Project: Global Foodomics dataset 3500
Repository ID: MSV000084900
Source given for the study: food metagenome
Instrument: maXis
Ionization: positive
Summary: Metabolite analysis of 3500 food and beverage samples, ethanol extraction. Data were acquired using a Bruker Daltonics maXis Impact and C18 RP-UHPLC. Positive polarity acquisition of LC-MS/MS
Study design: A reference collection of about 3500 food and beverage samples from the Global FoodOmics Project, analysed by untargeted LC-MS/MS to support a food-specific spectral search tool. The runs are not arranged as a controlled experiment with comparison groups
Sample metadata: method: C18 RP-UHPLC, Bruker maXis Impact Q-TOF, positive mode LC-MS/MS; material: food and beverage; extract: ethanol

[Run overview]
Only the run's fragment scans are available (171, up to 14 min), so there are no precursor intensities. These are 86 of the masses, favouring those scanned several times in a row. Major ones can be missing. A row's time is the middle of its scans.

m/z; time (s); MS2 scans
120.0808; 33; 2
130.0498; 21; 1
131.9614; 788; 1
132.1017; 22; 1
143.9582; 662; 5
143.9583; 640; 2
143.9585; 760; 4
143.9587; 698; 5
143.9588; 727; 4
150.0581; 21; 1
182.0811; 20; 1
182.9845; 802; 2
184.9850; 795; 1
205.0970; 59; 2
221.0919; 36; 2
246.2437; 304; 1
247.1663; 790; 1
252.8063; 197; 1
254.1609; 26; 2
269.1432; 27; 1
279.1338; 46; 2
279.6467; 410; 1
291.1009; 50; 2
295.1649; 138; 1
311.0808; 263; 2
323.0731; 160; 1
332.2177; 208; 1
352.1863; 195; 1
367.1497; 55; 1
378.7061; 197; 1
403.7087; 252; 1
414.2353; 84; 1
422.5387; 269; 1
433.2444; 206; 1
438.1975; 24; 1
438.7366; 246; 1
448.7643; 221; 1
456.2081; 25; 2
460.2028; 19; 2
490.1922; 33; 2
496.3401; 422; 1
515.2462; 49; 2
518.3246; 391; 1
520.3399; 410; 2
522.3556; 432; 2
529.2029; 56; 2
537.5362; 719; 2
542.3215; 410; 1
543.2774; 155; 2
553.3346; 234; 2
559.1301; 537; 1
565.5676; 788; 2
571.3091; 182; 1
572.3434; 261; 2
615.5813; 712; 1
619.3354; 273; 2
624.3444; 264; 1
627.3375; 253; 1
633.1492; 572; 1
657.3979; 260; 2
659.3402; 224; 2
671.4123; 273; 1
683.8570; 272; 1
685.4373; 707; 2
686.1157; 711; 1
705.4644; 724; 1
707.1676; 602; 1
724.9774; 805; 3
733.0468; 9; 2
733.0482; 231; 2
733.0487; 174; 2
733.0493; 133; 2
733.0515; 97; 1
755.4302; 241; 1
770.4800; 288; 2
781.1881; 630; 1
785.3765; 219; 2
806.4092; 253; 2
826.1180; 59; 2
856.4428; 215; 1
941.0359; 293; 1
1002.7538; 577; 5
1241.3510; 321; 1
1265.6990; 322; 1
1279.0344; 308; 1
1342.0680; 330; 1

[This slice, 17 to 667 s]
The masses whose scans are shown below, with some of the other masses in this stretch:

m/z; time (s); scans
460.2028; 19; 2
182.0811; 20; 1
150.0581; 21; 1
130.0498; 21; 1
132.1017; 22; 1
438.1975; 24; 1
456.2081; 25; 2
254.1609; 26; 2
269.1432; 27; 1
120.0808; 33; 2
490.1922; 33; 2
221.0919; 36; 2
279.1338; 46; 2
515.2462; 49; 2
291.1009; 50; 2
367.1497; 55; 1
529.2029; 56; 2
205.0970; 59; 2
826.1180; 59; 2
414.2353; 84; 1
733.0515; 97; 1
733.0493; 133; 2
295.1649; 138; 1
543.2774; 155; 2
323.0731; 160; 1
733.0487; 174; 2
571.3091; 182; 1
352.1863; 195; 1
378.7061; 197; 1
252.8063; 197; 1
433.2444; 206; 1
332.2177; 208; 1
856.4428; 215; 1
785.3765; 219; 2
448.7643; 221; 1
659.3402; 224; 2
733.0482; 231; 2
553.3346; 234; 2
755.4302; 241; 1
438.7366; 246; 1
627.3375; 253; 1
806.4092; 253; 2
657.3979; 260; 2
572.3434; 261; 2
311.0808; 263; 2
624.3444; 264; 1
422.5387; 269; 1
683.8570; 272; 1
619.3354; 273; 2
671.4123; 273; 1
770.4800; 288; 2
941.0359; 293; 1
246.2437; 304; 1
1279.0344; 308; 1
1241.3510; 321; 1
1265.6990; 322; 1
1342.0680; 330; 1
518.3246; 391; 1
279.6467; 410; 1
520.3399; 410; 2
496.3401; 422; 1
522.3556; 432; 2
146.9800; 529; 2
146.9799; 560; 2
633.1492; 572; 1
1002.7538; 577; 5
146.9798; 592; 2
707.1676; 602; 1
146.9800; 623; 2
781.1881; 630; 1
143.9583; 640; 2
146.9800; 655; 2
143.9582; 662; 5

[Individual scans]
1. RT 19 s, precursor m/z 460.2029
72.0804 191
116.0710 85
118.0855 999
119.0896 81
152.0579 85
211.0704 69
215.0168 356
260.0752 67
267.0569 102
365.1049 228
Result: Fragments with one fitting formula: 118.0855 C5H12NO2+, 116.0710 C5H10NO2+, 72.0804 C4H10N+.

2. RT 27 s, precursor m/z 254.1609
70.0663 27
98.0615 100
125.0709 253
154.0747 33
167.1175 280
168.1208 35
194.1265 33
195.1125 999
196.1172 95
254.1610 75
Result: Tentatively Verpacamide A, NC(N)=NCCCC1NC(=O)C2CCCN2C1=O or a related isomer (C11H19N5O2, [M+H]+). Estimated probability 0.68.
Annotated peaks: 254.1610: C11H20N5O2+ precursor; 195.1125: C10H15N2O2+ (loss of CH5N3); 167.1175: C9H15N2O+ (loss of C2H5N3O); 125.0709: C6H9N2O+ (loss of C5H11N3O)

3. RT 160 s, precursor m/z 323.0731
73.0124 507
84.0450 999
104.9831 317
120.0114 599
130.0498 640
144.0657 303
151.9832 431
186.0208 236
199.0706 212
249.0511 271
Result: [M+H]+ of C11H18N2O5S2; best candidate, uncertain: gamma-glutamyl-S-allylmercaptocysteine, C=CCSSCC(NC(=O)CCC(N)C(=O)O)C(=O)O. Estimated probability 0.68. Class: Carboxylic acids and derivatives.
Annotated peaks: 199.0706: C8H11N2O4+ (loss of C3H8OS2); 186.0208: C7H8NO3S+ (loss of C4H11NO2S); 151.9832: C3H6NO2S2+ (loss of C8H13NO3); 144.0657: C6H10NO3+ (loss of C5H9NO2S2); 130.0498: C5H8NO3+ (loss of C6H11NO2S2); 120.0114: C3H6NO2S+; 104.9831: C3H5S2+; 84.0450: C4H6NO+
Ranked candidates for C11H18N2O5S2 [M+H]+: gamma-glutamyl-S-allylmercaptocysteine, C=CCSSCC(NC(=O)CCC(N)C(=O)O)C(=O)O: 0.68; none of these: 0.32

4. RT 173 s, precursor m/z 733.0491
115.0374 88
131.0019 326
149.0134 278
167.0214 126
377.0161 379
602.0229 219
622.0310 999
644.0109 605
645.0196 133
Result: Ranked ion formulas (unconfirmed): C17H27N4O24P2+, score 0.30.

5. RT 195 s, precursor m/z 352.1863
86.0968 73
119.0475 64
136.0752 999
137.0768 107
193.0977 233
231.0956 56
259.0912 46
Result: Tentatively Tyr-Leu-Gly, CC(C)CC(NC(=O)C(N)Cc1ccc(O)cc1)C(=O)NCC(=O)O or a related isomer (C17H25N3O5, [M+H]+). Estimated probability 0.52.
Annotated peaks: 193.0977: C10H13N2O2+ (loss of C7H13NO3); 136.0752: C8H10NO+; 86.0968: C5H12N+
Ranked candidates for C17H25N3O5 [M+H]+: Tyr-Leu-Gly, CC(C)CC(NC(=O)C(N)Cc1ccc(O)cc1)C(=O)NCC(=O)O: 0.09; Tyr-Ile-Gly, CCC(C)C(NC(=O)C(N)Cc1ccc(O)cc1)C(=O)NCC(=O)O: 0.05; none of these: 0.86

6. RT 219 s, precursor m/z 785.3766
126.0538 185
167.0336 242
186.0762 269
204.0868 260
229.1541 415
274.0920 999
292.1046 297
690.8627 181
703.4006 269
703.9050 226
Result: No confident match or formula.

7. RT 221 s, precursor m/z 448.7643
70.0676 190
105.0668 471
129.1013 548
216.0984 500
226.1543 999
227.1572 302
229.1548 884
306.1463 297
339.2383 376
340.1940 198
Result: No confident match or formula.

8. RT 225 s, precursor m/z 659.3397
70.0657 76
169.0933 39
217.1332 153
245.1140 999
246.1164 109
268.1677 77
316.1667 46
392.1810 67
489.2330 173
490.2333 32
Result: [M+H]+ of C32H46N6O9; probably CC(NC(=O)C(N)C(C)C)C(=O)N1CCCC1C(=O)NC(Cc1ccccc1)C(=O)N1CCCC1C(=O)NC(CCC(=O)O)C(=O)O or a near isomer. Estimated probability 0.79. Class: Carboxylic acids and derivatives.
Annotated peaks: 392.1810: C19H26N3O6+; 217.1332: C13H17N2O+; 70.0657: C4H8N+

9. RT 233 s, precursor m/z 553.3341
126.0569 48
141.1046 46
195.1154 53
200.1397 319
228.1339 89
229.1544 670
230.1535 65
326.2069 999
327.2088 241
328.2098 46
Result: Tentatively CCC(C)C(NC(=O)C(N)CC(N)=O)C(=O)N1CCCC1C(=O)N1CCCC1C(=O)NC(CC(C)C)C(=O)O or a related isomer (C26H44N6O7, [M+H]+). Estimated probability 0.52. Class: Polypeptides.
Annotated peaks: 326.2069: C16H28N3O4+; 230.1535: C15H20NO+; 229.1544: C11H21N2O3+; 228.1339: C10H18N3O3+; 200.1397: C9H18N3O2+

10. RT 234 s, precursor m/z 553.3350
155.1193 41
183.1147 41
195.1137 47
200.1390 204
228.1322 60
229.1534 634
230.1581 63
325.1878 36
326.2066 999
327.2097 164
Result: Tentatively CCC(C)C(NC(=O)C(N)CC(N)=O)C(=O)N1CCCC1C(=O)N1CCCC1C(=O)NC(CC(C)C)C(=O)O or a related isomer (C26H44N6O7, [M+H]+). Estimated probability 0.53.
Annotated peaks: 326.2066: C16H28N3O4+; 200.1390: C9H18N3O2+; 195.1137: C10H15N2O2+

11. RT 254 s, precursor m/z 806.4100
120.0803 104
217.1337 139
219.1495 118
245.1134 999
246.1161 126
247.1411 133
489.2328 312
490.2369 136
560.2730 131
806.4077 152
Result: Tentatively CC(NC(=O)C(NC(=O)C(N)Cc1ccccc1)C(C)C)C(=O)N1CCCC1C(=O)NC(Cc1ccccc1)C(=O)N1CCCC1C(=O)NC(CCC(=O)O)C(=O)O or a related isomer (C41H55N7O10, [M+H]+). Estimated probability 0.60. Class: Carboxylic acids and derivatives.
Annotated peaks: 806.4077: C41H56N7O10+ precursor; 219.1495: C13H19N2O+; 217.1337: C13H17N2O+; 120.0803: C8H10N+

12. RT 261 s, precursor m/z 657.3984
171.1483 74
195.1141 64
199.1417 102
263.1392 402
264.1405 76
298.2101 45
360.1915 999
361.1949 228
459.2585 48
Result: [M+H]+ of C34H52N6O7; probably CC(C)C(N)C(=O)NC(C(=O)NC(C(=O)N1CCCC1C(=O)N1CCCC1C(=O)NC(Cc1ccccc1)C(=O)O)C(C)C)C(C)C or a near isomer. Estimated probability 0.72. Class: Polypeptides.
Annotated peaks: 360.1915: C19H26N3O4+; 298.2101: C10H28N5O5+; 263.1392: C14H19N2O3+; 171.1483: C9H19N2O+

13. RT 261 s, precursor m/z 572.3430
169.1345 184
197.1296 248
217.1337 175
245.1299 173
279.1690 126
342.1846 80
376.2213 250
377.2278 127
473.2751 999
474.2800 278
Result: Tentatively CC(C)CC(NC(=O)C(Cc1ccccc1)NC(=O)C1CCCN1C(=O)C1CCCN1C(=O)C(N)C(C)C)C(=O)O or a related isomer (C30H45N5O6, [M+H]+). Estimated probability 0.54. Class: Polypeptides.
Annotated peaks: 473.2751: C25H37N4O5+ (loss of C5H9NO); 376.2213: C20H30N3O4+ (loss of C10H16N2O2); 217.1337: C13H17N2O+

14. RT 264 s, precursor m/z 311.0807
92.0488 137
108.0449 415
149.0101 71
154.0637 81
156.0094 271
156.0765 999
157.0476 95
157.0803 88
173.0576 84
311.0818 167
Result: [M+H]+ of C12H14N4O4S, probably Sulfadimethoxine, COc1cc(NS(=O)(=O)c2ccc(N)cc2)nc(OC)n1. Estimated probability 0.78. Class: Benzene and substituted derivatives.
Annotated peaks: 311.0818: C12H15N4O4S+ precursor; 156.0765: C6H10N3O2+ (loss of C6H5NO2S); 156.0094: C4H4N4OS+•; 108.0449: C6H6NO+; 92.0488: C6H6N+
Ranked candidates for C12H14N4O4S [M+H]+: Sulfadimethoxine, COc1cc(NS(=O)(=O)c2ccc(N)cc2)nc(OC)n1: 0.78; sulphamoprine, COc1cc(OC)nc(NS(=O)(=O)c2ccc(N)cc2)n1: 0.09; Sulfadoxine, COc1ncnc(NS(=O)(=O)c2ccc(N)cc2)c1OC: 0.05; none of these: 0.08

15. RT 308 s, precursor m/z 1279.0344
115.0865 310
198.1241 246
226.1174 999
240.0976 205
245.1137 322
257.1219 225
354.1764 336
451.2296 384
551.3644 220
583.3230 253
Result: Fragments with one fitting formula: 115.0865 C5H11N2O+.

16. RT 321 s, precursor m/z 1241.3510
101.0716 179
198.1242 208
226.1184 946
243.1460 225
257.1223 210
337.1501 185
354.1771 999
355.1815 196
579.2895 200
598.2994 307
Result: Fragments with one fitting formula: 101.0716 C4H9N2O+.

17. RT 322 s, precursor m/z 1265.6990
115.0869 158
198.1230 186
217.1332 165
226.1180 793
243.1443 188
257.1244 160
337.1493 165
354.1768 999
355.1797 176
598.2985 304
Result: Fragments with one fitting formula: 115.0869 C5H11N2O+.

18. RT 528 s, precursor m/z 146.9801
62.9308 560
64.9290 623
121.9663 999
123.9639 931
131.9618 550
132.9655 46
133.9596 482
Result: Reads as inorganic or metal-containing ion. Estimated probability 0.80.

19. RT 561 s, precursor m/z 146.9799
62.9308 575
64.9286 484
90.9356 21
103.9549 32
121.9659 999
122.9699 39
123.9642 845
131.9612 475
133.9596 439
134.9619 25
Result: Reads as inorganic or metal-containing ion. Estimated probability 0.80.

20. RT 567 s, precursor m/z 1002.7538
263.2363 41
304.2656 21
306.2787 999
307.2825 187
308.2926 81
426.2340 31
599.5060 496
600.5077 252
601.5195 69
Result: Ion C59H105NO9P+, likely [M+H]+ of C59H104NO9P; structure open. Estimated probability 0.94. Class: Glycerophospholipids.
Annotated peaks: 601.5195: C39H69O4+; 600.5077: C35H71NO4P+; 306.2787: C20H36NO+; 263.2363: C18H31O+

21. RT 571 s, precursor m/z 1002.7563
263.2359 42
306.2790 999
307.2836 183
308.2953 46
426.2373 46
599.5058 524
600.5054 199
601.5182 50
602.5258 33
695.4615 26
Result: Ion C59H105NO9P+, likely [M+H]+ of C59H104NO9P; structure open. Estimated probability 0.94. Class: Glycerophospholipids.
Annotated peaks: 601.5182: C39H69O4+; 308.2953: C20H38NO+; 306.2790: C20H36NO+; 263.2359: C18H31O+

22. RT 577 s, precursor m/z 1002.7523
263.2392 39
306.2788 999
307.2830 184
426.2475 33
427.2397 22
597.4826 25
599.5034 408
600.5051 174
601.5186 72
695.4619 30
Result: Ion C59H105NO9P+, likely [M+H]+ of C59H104NO9P; structure open. A better scan would help confirm this. Estimated probability 0.82.
Annotated peaks: 601.5186: C39H69O4+; 599.5034: C39H67O4+; 306.2788: C20H36NO+

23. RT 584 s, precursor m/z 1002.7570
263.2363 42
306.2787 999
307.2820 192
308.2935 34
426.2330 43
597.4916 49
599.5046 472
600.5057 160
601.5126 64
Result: Ion C59H105NO9P+, likely [M+H]+ of C59H104NO9P; structure open. Estimated probability 0.94. Class: Glycerophospholipids.
Annotated peaks: 599.5046: C39H67O4+; 306.2787: C20H36NO+; 263.2363: C18H31O+

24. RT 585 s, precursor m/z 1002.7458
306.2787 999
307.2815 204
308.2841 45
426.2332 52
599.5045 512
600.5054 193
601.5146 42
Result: Ion C59H105NO9P+, likely [M+H]+ of C59H104NO9P; structure open. Estimated probability 0.94.
Annotated peaks: 599.5045: C39H67O4+; 306.2787: C20H36NO+

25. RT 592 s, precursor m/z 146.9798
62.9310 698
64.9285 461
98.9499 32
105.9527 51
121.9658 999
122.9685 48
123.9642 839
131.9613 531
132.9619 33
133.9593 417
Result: Reads as inorganic or metal-containing ion. Estimated probability 0.80.

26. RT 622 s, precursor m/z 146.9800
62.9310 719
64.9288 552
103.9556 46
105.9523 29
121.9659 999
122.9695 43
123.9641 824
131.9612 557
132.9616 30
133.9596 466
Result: Reads as inorganic or metal-containing ion. Estimated probability 0.80.

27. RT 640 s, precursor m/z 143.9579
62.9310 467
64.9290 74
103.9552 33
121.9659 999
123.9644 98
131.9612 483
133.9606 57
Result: Reads as inorganic or metal-containing ion. Estimated probability 0.80.

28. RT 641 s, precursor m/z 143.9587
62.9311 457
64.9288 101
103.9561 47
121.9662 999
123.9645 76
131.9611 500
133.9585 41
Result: Reads as inorganic or metal-containing ion. Estimated probability 0.80.

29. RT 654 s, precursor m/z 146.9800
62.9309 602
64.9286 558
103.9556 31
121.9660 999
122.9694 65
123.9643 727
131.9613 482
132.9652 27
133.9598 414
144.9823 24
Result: Reads as inorganic or metal-containing ion. Estimated probability 0.80.

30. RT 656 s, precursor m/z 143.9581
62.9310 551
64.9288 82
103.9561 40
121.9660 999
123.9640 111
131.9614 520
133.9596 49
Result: Reads as inorganic or metal-containing ion. Estimated probability 0.80.

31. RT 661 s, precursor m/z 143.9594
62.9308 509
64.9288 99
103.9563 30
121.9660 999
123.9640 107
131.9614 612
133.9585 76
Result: Reads as inorganic or metal-containing ion. Estimated probability 0.80.

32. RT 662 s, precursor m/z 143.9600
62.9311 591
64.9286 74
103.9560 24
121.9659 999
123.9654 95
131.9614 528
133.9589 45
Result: Reads as inorganic or metal-containing ion. Estimated probability 0.80.

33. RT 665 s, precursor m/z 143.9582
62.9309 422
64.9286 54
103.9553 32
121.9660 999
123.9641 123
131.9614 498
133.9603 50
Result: Reads as inorganic or metal-containing ion. Estimated probability 0.80.

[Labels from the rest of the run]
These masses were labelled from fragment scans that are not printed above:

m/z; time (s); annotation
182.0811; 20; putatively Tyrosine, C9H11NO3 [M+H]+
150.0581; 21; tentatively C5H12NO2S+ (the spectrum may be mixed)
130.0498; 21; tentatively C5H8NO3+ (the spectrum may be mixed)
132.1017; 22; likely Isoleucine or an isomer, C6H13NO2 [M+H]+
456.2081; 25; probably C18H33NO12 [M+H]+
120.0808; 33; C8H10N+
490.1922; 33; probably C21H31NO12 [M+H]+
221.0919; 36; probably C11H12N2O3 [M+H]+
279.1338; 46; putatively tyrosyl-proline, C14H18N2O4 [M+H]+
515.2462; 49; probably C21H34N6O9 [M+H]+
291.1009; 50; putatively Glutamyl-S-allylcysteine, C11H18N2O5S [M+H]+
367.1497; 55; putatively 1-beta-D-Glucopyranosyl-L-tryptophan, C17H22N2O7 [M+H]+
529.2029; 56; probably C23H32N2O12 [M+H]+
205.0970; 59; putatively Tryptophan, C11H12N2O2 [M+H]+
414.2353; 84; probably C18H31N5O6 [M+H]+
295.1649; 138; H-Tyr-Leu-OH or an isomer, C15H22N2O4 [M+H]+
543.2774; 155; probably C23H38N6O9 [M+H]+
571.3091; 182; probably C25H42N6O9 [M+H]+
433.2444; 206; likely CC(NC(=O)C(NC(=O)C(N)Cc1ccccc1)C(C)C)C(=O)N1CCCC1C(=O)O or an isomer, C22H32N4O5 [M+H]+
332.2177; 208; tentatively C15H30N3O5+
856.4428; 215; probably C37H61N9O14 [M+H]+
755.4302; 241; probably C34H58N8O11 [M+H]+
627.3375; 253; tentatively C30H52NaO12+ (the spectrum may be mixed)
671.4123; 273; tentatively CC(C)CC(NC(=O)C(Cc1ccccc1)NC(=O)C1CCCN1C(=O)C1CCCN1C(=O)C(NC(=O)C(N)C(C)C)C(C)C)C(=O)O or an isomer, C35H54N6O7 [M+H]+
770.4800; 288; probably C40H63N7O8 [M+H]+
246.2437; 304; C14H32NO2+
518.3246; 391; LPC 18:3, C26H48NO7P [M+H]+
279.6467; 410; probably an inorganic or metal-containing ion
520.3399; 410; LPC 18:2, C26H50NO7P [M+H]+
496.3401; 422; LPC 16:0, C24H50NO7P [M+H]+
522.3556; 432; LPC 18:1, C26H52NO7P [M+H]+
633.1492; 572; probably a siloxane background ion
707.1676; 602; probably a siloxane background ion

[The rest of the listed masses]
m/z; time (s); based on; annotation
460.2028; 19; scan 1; unlabelled
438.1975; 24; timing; probably [M+H-H2O]+ of the molecule that gives 456.2081 (C18H33NO12)
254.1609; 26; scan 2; tentatively Verpacamide A or an isomer, C11H19N5O2 [M+H]+
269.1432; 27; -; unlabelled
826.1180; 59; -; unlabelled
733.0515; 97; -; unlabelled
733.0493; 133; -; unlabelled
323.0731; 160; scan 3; tentatively gamma-glutamyl-S-allylmercaptocysteine, C11H18N2O5S2 [M+H]+
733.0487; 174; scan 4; unlabelled
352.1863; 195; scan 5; tentatively Tyr-Leu-Gly or an isomer, C17H25N3O5 [M+H]+
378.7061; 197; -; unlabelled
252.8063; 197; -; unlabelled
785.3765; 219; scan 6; unlabelled
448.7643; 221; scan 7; unlabelled
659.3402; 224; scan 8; likely CC(NC(=O)C(N)C(C)C)C(=O)N1CCCC1C(=O)NC(Cc1ccccc1)C(=O)N1CCCC1C(=O)NC(CCC(=O)O)C(=O)O or an isomer, C32H46N6O9 [M+H]+
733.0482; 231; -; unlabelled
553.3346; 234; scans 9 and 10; tentatively CCC(C)C(NC(=O)C(N)CC(N)=O)C(=O)N1CCCC1C(=O)N1CCCC1C(=O)NC(CC(C)C)C(=O)O or an isomer, C26H44N6O7 [M+H]+
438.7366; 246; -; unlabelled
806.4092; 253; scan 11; tentatively CC(NC(=O)C(NC(=O)C(N)Cc1ccccc1)C(C)C)C(=O)N1CCCC1C(=O)NC(Cc1ccccc1)C(=O)N1CCCC1C(=O)NC(CCC(=O)O)C(=O)O or an isomer, C41H55N7O10 [M+H]+
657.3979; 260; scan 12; likely CC(C)C(N)C(=O)NC(C(=O)NC(C(=O)N1CCCC1C(=O)N1CCCC1C(=O)NC(Cc1ccccc1)C(=O)O)C(C)C)C(C)C or an isomer, C34H52N6O7 [M+H]+
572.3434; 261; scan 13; tentatively CC(C)CC(NC(=O)C(Cc1ccccc1)NC(=O)C1CCCN1C(=O)C1CCCN1C(=O)C(N)C(C)C)C(=O)O or an isomer, C30H45N5O6 [M+H]+
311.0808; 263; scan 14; likely Sulfadimethoxine, C12H14N4O4S [M+H]+, often an added standard
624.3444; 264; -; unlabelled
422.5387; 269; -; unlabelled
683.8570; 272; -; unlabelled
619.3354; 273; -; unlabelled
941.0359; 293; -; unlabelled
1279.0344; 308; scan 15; unlabelled
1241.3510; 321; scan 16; unlabelled
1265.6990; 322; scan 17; unlabelled
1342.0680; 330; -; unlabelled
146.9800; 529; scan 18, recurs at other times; probably an inorganic or metal-containing ion (perhaps background, or a peak's tail)
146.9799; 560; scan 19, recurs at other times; probably an inorganic or metal-containing ion (perhaps background, or a peak's tail)
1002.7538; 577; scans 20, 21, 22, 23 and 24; probably C59H104NO9P [M+H]+
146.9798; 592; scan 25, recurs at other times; probably an inorganic or metal-containing ion (perhaps background, or a peak's tail)
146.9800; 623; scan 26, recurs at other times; probably an inorganic or metal-containing ion (perhaps background, or a peak's tail)
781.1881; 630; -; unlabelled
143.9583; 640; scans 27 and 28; probably an inorganic or metal-containing ion
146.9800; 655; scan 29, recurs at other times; probably an inorganic or metal-containing ion (perhaps background, or a peak's tail)
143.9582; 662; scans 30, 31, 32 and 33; probably an inorganic or metal-containing ion

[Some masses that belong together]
- At 25 s, 2 masses probably come from one molecule, C18H33NO12: 456.2081 [M+H]+ and 438.1975 [M+H-H2O]+.